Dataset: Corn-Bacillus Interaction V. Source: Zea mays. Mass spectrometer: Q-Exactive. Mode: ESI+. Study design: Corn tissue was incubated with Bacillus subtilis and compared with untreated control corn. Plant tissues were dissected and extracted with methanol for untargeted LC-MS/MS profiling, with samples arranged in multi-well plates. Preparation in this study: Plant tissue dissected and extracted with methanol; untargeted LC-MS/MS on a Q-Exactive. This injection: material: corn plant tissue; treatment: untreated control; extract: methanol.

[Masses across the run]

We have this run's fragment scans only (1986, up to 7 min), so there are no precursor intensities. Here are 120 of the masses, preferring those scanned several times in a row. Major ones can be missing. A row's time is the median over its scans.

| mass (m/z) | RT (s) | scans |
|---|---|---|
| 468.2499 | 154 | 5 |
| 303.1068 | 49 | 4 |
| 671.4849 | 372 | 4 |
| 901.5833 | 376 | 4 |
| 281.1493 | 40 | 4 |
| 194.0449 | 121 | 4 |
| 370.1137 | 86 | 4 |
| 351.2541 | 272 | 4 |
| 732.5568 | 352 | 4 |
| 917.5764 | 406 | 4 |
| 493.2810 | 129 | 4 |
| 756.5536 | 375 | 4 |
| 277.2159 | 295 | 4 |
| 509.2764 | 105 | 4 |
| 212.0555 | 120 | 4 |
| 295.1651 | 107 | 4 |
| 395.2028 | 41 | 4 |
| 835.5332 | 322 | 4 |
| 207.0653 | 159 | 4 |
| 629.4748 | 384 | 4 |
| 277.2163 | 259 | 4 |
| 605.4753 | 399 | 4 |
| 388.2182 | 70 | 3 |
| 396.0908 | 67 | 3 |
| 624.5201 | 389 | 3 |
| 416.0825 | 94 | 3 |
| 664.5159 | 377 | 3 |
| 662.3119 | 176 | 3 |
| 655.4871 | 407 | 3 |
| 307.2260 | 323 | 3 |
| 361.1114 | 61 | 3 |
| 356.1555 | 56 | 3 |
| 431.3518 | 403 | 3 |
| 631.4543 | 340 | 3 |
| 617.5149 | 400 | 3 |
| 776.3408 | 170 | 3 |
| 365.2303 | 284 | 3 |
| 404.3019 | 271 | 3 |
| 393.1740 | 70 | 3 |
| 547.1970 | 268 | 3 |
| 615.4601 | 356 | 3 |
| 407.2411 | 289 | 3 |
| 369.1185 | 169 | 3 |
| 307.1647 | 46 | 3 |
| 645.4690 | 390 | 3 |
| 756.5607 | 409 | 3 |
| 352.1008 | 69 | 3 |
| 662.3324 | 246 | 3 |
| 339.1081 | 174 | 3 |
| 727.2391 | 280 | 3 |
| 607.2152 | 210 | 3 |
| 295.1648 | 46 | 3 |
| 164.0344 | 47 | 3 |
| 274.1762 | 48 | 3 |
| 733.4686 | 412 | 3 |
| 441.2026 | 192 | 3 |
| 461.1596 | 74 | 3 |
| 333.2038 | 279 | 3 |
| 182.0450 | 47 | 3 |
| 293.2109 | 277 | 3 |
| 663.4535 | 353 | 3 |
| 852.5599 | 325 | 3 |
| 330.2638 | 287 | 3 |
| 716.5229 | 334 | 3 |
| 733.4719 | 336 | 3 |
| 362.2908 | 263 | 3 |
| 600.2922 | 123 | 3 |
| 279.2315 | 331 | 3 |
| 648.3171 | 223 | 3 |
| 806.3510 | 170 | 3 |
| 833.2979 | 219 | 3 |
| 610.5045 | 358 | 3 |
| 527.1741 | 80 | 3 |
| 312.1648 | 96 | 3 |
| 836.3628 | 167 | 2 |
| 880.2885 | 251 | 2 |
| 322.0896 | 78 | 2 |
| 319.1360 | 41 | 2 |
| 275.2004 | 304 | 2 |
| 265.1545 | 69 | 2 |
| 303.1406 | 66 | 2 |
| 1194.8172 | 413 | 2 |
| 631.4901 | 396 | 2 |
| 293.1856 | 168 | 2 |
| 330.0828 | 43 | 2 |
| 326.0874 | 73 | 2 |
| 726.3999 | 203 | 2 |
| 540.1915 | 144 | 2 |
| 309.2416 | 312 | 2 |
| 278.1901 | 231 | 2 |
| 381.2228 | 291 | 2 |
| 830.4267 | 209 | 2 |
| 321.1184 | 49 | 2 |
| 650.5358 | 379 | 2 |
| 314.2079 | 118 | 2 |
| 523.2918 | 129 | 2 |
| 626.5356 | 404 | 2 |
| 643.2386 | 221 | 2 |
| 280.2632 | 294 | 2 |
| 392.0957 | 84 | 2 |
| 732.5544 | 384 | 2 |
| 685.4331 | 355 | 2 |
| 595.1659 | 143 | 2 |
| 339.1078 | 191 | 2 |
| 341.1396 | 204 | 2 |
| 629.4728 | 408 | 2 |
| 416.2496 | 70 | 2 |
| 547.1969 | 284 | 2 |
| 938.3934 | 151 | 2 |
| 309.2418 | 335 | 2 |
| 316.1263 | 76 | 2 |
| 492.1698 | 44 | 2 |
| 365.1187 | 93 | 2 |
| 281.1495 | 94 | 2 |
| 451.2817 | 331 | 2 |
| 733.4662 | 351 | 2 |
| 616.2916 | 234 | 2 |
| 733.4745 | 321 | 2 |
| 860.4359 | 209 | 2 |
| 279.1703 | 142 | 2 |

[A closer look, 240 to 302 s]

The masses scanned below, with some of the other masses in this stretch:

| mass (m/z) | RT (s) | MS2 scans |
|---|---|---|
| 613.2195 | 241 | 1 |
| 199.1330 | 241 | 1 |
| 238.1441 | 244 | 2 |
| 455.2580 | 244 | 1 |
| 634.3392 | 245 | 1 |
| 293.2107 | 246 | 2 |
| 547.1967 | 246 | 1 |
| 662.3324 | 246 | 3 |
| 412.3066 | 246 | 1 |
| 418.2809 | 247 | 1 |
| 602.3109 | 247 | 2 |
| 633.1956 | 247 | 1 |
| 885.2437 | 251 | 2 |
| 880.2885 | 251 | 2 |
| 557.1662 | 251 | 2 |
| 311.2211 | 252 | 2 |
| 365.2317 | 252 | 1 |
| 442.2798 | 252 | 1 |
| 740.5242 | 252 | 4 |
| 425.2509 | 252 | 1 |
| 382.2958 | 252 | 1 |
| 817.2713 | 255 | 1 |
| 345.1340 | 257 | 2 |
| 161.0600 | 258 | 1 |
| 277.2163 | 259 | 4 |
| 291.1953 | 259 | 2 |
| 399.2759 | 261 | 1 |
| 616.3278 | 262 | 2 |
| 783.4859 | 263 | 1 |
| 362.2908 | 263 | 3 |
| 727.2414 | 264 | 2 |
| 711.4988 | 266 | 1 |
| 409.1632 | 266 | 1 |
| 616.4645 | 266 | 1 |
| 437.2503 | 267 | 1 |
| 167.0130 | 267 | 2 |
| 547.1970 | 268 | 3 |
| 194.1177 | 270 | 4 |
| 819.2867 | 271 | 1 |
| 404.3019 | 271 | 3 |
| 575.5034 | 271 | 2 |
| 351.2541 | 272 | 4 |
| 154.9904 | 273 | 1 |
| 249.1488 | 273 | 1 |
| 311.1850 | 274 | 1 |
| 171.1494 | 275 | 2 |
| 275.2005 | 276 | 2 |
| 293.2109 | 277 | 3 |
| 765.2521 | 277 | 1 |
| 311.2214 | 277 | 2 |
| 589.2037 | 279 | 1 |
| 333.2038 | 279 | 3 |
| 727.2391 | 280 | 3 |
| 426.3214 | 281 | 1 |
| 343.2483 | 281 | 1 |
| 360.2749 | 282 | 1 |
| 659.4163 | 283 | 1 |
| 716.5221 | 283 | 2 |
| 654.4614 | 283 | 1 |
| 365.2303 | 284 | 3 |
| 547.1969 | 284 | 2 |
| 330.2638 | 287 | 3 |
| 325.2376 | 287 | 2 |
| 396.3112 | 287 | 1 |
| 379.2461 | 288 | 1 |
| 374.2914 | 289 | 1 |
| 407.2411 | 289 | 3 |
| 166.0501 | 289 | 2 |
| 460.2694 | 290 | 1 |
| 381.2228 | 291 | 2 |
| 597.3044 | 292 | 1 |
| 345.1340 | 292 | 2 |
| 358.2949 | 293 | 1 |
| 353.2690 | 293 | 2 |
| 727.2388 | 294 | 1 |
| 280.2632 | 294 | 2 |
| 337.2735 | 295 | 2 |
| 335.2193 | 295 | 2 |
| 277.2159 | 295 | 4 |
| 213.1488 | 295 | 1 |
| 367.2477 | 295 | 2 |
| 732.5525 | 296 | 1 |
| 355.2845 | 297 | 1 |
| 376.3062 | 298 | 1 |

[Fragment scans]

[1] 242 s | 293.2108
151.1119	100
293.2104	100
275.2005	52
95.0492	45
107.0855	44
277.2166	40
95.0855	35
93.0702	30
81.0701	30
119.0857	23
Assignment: Composition C18H29O3+; not identified further. Confidence 1.00.

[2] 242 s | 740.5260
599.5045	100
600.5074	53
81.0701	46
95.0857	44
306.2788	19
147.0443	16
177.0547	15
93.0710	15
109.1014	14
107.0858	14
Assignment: Peaks explained: 599.5045 C39H67O4+, 306.2788 C20H36NO+, 177.0547 C10H9O3+, 147.0443 C9H7O2+, 95.0857 C7H11+, 81.0701 C6H9+. Lipid: PE 36:4 (C41H74NO8P, [M+H]+).

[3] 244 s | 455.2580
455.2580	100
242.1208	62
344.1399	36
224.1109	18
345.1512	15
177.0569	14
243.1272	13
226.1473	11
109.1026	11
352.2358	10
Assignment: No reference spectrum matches. Formula: undetermined.

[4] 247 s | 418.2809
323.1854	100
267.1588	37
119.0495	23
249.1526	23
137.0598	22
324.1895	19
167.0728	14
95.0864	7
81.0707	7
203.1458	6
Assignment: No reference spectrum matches. Formula: undetermined. Fragments with one fitting formula: 95.0864 C7H11+, 81.0707 C6H9+.

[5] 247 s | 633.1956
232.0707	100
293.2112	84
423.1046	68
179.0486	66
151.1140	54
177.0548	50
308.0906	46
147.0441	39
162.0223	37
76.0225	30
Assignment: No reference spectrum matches. Formula: undetermined.

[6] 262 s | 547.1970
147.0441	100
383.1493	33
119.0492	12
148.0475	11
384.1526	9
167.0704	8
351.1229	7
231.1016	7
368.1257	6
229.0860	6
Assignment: Fragments: 383.1493 C22H23O6+, 147.0441 C9H7O2+, 119.0492 C8H7O+. Likely formula C31H30O9 ([M+H]+, ion C31H31O9+). Confidence 0.75.

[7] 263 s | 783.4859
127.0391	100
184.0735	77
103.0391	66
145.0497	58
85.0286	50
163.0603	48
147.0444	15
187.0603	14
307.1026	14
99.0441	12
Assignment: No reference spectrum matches. Formula: undetermined. Fragments with one fitting formula: 103.0391 C4H7O3+, 85.0286 C4H5O2+.

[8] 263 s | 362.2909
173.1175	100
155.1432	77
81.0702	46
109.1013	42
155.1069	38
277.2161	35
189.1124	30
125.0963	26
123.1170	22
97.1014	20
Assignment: Fragment formulas: 173.1175 C9H17O3+, 155.1432 C10H19O+. Tentatively the lipid FA 19:1;O3 (C19H36O5, [M+NH4]+). Confidence 0.69.

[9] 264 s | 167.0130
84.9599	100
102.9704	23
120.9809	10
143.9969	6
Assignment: Likely inorganic or metal-containing ion. Confidence 0.80.

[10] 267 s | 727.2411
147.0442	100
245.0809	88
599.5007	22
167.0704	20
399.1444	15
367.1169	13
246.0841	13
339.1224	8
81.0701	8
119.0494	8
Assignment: Assigned ions: 399.1444 C22H23O7+, 245.0809 C14H13O4+, 167.0704 C9H11O3+, 147.0442 C9H7O2+. Likely formula C40H38O13 ([M+H]+, ion C40H39O13+). Confidence 0.73.
Possible structures for C40H38O13 [M+H]+ (probability):
  COc1cc(C2OC(c3cc(OC)c(O)c(OC)c3)C(COC(=O)C=Cc3ccc(O)cc3)C2COC(=O)C=Cc2ccc(O)cc2)cc(C=O)c1O, p=0.10
  something else, p=0.90

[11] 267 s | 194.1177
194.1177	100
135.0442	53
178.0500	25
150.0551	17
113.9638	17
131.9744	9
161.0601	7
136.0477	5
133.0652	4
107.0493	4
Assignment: Assigned ions: 150.0551 C8H8NO2+, 135.0442 C8H7O2+, 133.0652 C9H9O+, 107.0493 C7H7O+. Likely formula C11H15NO2 ([M+H]+, ion C11H16NO2+). Confidence 0.72.

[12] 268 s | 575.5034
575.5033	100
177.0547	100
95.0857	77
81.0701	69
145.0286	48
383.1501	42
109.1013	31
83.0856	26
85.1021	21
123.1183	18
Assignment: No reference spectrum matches. Formula: undetermined. Fragments with one fitting formula: 109.1013 C8H13+, 95.0857 C7H11+, 85.1021 C6H13+, 83.0856 C6H11+, 81.0701 C6H9+.

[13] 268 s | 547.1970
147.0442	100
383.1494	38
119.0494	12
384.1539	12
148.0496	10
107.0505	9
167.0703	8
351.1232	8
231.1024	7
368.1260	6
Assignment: Likely formula C31H30O9 ([M+H]+, ion C31H31O9+). Confidence 0.74.

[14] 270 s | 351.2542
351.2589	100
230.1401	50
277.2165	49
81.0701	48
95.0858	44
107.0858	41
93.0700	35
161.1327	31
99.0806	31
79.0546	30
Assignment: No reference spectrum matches. Formula: undetermined. Fragments with one fitting formula: 161.1327 C12H17+, 107.0858 C8H11+, 95.0858 C7H11+, 93.0700 C7H9+, 81.0701 C6H9+.

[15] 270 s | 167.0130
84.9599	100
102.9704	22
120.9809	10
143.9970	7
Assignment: Likely inorganic or metal-containing ion. Confidence 0.80.

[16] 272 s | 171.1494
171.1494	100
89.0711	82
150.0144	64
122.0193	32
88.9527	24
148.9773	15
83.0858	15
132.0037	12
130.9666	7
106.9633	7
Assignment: Tentative composition C9H19N2O+. This spectrum alone may not be enough to confirm it.

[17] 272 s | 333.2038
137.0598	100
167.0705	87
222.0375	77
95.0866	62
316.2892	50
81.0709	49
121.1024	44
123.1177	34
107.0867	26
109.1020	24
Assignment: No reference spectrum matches. Formula: undetermined. Fragments with one fitting formula: 123.1177 C9H15+, 109.1020 C8H13+, 95.0866 C7H11+, 81.0709 C6H9+.

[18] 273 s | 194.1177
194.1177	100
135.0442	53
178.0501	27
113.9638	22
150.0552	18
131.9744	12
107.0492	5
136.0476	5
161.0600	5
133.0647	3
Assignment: Likely formula C11H15NO2 ([M+H]+, ion C11H16NO2+). Confidence 0.73.

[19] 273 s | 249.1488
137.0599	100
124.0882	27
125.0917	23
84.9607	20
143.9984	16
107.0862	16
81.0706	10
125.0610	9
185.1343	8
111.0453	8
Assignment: Assigned product ions: 137.0599 C8H9O2+, 107.0862 C8H11+, 81.0706 C6H9+. Likely formula C15H20O3 ([M+H]+, ion C15H21O3+). Confidence 0.78.

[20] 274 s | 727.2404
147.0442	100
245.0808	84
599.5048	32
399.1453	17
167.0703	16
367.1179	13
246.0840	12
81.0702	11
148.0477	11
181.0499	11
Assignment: Likely formula C40H38O13 ([M+H]+, ion C40H39O13+). Confidence 0.73.
Possible structures for C40H38O13 [M+H]+ (probability):
  COc1cc(C2OC(c3cc(OC)c(O)c(OC)c3)C(COC(=O)C=Cc3ccc(O)cc3)C2COC(=O)C=Cc2ccc(O)cc2)cc(C=O)c1O, p=0.10
  something else, p=0.90

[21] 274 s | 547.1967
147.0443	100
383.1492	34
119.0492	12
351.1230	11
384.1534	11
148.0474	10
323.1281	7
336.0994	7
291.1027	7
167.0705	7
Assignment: Likely formula C31H30O9 ([M+H]+, ion C31H31O9+). Confidence 0.74.

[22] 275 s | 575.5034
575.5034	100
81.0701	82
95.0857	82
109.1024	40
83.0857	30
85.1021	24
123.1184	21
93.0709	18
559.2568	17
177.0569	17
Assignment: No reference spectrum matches. Formula: undetermined. Fragments with one fitting formula: 95.0857 C7H11+, 93.0709 C7H9+, 85.1021 C6H13+, 83.0857 C6H11+, 81.0701 C6H9+.

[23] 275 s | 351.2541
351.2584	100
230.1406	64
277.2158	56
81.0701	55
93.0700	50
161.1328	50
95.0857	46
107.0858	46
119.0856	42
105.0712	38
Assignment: Likely formula C21H34O4 ([M+H]+, ion C21H35O4+). Confidence 0.73.

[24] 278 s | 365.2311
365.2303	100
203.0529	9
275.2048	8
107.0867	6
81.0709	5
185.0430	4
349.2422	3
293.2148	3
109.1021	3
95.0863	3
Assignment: Tentative composition C19H34NaO5+. This ion alone may not settle the call.

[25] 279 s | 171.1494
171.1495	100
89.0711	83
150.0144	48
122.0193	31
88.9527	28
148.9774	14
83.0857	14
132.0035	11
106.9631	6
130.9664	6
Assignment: Tentative composition C9H19N2O+. This spectrum alone may not be enough to confirm it.

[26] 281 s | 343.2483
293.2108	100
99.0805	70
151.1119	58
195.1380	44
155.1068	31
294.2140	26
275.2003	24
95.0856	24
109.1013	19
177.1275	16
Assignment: Fragments: 293.2108 C18H29O3+, 195.1380 C12H19O2+, 151.1119 C10H15O+, 99.0805 C6H11O+. Tentatively the lipid FA 18:2;O3 methyl ester (C19H34O5, [M+H]+). Confidence 0.51.

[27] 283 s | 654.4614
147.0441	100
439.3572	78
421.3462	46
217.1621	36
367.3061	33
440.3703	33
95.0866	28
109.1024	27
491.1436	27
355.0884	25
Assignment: Composition C36H64NO9+; not identified further.

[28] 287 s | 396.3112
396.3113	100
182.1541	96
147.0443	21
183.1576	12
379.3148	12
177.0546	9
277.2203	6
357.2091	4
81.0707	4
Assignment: Tentative composition C23H42NO4+. Confidence 0.62.

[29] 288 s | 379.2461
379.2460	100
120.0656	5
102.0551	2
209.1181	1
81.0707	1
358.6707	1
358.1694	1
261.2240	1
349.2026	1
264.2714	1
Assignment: Composition C20H36NaO5+; not identified further. This ion alone may not settle the call.

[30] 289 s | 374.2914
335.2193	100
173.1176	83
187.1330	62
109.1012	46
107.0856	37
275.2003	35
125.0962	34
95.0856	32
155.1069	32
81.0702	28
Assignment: Assigned ions: 187.1330 C10H19O3+, 173.1176 C9H17O3+. Composition C20H40NO5+; not identified further. Confidence 0.98.

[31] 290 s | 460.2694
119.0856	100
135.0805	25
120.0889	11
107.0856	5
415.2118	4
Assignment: Likely formula C26H34O6 ([M+NH4]+, ion C26H38NO6+). A better scan would help confirm this. Confidence 0.72.

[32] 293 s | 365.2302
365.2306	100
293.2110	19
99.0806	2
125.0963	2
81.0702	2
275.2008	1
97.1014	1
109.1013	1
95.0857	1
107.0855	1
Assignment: Elutes with scan 26, and the two masses fit one molecule, C19H34O5, as [M+H]+ there and [M+Na]+ here. That would make the ion C19H34NaO5+.

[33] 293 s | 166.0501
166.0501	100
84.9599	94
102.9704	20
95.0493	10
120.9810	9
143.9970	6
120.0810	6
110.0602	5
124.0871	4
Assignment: Reads as calcium adduct ion (CaC2H12N3O3+). Confidence 0.59.

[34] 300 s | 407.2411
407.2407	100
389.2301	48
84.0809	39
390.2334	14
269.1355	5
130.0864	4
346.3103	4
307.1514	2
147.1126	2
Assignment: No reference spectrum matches. Formula: undetermined. Neutral losses: H2O to 389.2301. Fragments with one fitting formula: 84.0809 C5H10N+. Possible markers: 84.0809 (lysine or pipecolate immonium).

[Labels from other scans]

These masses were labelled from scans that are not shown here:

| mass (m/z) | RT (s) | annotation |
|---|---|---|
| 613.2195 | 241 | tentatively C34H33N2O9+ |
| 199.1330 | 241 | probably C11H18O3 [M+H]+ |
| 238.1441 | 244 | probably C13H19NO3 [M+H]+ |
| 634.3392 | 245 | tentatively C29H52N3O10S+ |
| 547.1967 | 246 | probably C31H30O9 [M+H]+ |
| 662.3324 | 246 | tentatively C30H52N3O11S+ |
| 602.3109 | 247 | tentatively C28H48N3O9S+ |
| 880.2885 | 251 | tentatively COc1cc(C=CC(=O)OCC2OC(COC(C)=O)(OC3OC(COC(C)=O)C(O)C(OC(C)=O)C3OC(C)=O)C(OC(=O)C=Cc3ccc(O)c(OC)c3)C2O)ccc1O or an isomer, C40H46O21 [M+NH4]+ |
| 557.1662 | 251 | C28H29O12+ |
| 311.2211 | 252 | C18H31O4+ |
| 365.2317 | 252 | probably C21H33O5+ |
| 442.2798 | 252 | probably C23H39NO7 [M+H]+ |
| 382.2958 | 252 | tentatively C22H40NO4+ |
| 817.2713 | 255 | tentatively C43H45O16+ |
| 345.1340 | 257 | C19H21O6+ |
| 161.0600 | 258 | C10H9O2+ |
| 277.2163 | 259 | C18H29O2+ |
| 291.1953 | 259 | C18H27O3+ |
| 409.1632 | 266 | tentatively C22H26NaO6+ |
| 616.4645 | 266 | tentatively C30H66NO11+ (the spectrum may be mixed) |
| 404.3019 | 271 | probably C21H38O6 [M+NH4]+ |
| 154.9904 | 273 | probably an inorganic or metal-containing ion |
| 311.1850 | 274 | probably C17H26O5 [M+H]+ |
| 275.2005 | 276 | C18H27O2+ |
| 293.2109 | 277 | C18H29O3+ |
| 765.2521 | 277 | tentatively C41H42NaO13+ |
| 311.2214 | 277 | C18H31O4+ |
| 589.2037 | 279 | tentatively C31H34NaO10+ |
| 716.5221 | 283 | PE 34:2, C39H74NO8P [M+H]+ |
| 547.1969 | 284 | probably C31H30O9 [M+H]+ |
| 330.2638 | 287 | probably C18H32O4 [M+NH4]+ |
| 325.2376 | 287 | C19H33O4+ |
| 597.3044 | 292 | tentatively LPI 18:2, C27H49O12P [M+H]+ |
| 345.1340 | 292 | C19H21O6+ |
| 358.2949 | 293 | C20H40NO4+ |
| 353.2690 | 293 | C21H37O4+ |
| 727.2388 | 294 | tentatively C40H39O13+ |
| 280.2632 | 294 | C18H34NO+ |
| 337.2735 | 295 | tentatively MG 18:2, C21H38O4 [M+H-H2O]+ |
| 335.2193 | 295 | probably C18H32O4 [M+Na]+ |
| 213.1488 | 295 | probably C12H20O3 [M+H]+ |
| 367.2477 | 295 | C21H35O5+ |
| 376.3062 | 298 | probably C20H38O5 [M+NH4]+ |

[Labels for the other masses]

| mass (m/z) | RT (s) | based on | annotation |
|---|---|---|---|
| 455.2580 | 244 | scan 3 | no label |
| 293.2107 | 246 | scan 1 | C18H29O3+ |
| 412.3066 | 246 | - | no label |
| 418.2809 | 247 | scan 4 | no label |
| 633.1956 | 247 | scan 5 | no label |
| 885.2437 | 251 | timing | probably [M+Na]+ of the molecule that gives 880.2885 (C40H46O21) |
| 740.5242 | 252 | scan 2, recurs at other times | PE 36:4, C41H74NO8P [M+H]+ (perhaps background, or a peak's tail) |
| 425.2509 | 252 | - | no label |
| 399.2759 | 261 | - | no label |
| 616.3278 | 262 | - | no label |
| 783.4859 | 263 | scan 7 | no label |
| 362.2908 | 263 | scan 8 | tentatively FA 19:1;O3, C19H36O5 [M+NH4]+ |
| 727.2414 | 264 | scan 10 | probably C40H38O13 [M+H]+ |
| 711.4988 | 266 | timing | probably [2M+Na]+ of the molecule that gives 362.2908 (tentatively FA 19:1;O3) |
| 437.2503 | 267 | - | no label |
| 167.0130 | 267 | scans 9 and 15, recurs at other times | probably an inorganic or metal-containing ion (perhaps background, or a peak's tail) |
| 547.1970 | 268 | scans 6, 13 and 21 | probably C31H30O9 [M+H]+ |
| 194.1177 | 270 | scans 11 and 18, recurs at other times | probably C11H15NO2 [M+H]+ (perhaps background, or a peak's tail) |
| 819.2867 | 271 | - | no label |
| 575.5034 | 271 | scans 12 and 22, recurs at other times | no label (perhaps background, or a peak's tail) |
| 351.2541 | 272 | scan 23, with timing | probably [M+H-2H2O]+ of the molecule that gives 404.3019 (C21H38O6) |
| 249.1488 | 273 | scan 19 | probably C15H20O3 [M+H]+ |
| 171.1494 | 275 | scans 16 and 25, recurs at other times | tentatively C9H19N2O+ (perhaps background, or a peak's tail) |
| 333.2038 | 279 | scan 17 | no label |
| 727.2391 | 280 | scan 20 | probably C40H38O13 [M+H]+ |
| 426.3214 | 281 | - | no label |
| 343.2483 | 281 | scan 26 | tentatively FA 18:2;O3 methyl ester, C19H34O5 [M+H]+ |
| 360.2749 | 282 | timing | probably [M+NH4]+ of the molecule that gives 343.2483 (tentatively FA 18:2;O3 methyl ester) |
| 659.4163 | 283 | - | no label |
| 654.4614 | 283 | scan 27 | probably C36H64NO9+ |
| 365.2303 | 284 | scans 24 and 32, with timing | probably [M+Na]+ of the molecule that gives 343.2483 (tentatively FA 18:2;O3 methyl ester) |
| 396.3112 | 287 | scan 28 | tentatively C23H42NO4+ |
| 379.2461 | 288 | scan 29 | probably C20H36NaO5+ |
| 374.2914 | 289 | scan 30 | C20H40NO5+ |
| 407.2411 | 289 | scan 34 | no label |
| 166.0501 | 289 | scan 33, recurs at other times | probably a calcium adduct ion (perhaps background, or a peak's tail) |
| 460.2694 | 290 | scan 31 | probably C26H34O6 [M+NH4]+ |
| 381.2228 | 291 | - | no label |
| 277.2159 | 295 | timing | probably [M+H-2H2O]+ of the molecule that gives 335.2193 (C18H32O4) |
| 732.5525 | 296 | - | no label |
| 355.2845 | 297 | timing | probably [M+H]+ of the molecule that gives 337.2735 (tentatively MG 18:2) |

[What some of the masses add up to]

- At 251 s, 2 masses probably come from one molecule, tentatively COc1cc(C=CC(=O)OCC2OC(COC(C)=O)(OC3OC(COC(C)=O)C(O)C(OC(C)=O)C3OC(C)=O)C(OC(=O)C=Cc3ccc(O)c(OC)c3)C2O)ccc1O or an isomer (C40H46O21): 880.2885 [M+NH4]+ and 885.2437 [M+Na]+.
- At 263 s, 2 masses probably come from one molecule, tentatively FA 19:1;O3 (C19H36O5): 362.2908 [M+NH4]+ and 711.4988 [2M+Na]+.
- At 271 s, 2 masses probably come from one molecule, C21H38O6: 404.3019 [M+NH4]+ and 351.2541 [M+H-2H2O]+.
- At 281 s, 3 masses probably come from one molecule, tentatively FA 18:2;O3 methyl ester (C19H34O5): 343.2483 [M+H]+, 365.2303 [M+Na]+ and 360.2749 [M+NH4]+.
- At 295 s, 2 masses probably come from one molecule, tentatively MG 18:2 (C21H38O4): 337.2735 [M+H-H2O]+ and 355.2845 [M+H]+.
- At 295 s, 2 masses probably come from one molecule, C18H32O4: 335.2193 [M+Na]+ and 277.2159 [M+H-2H2O]+.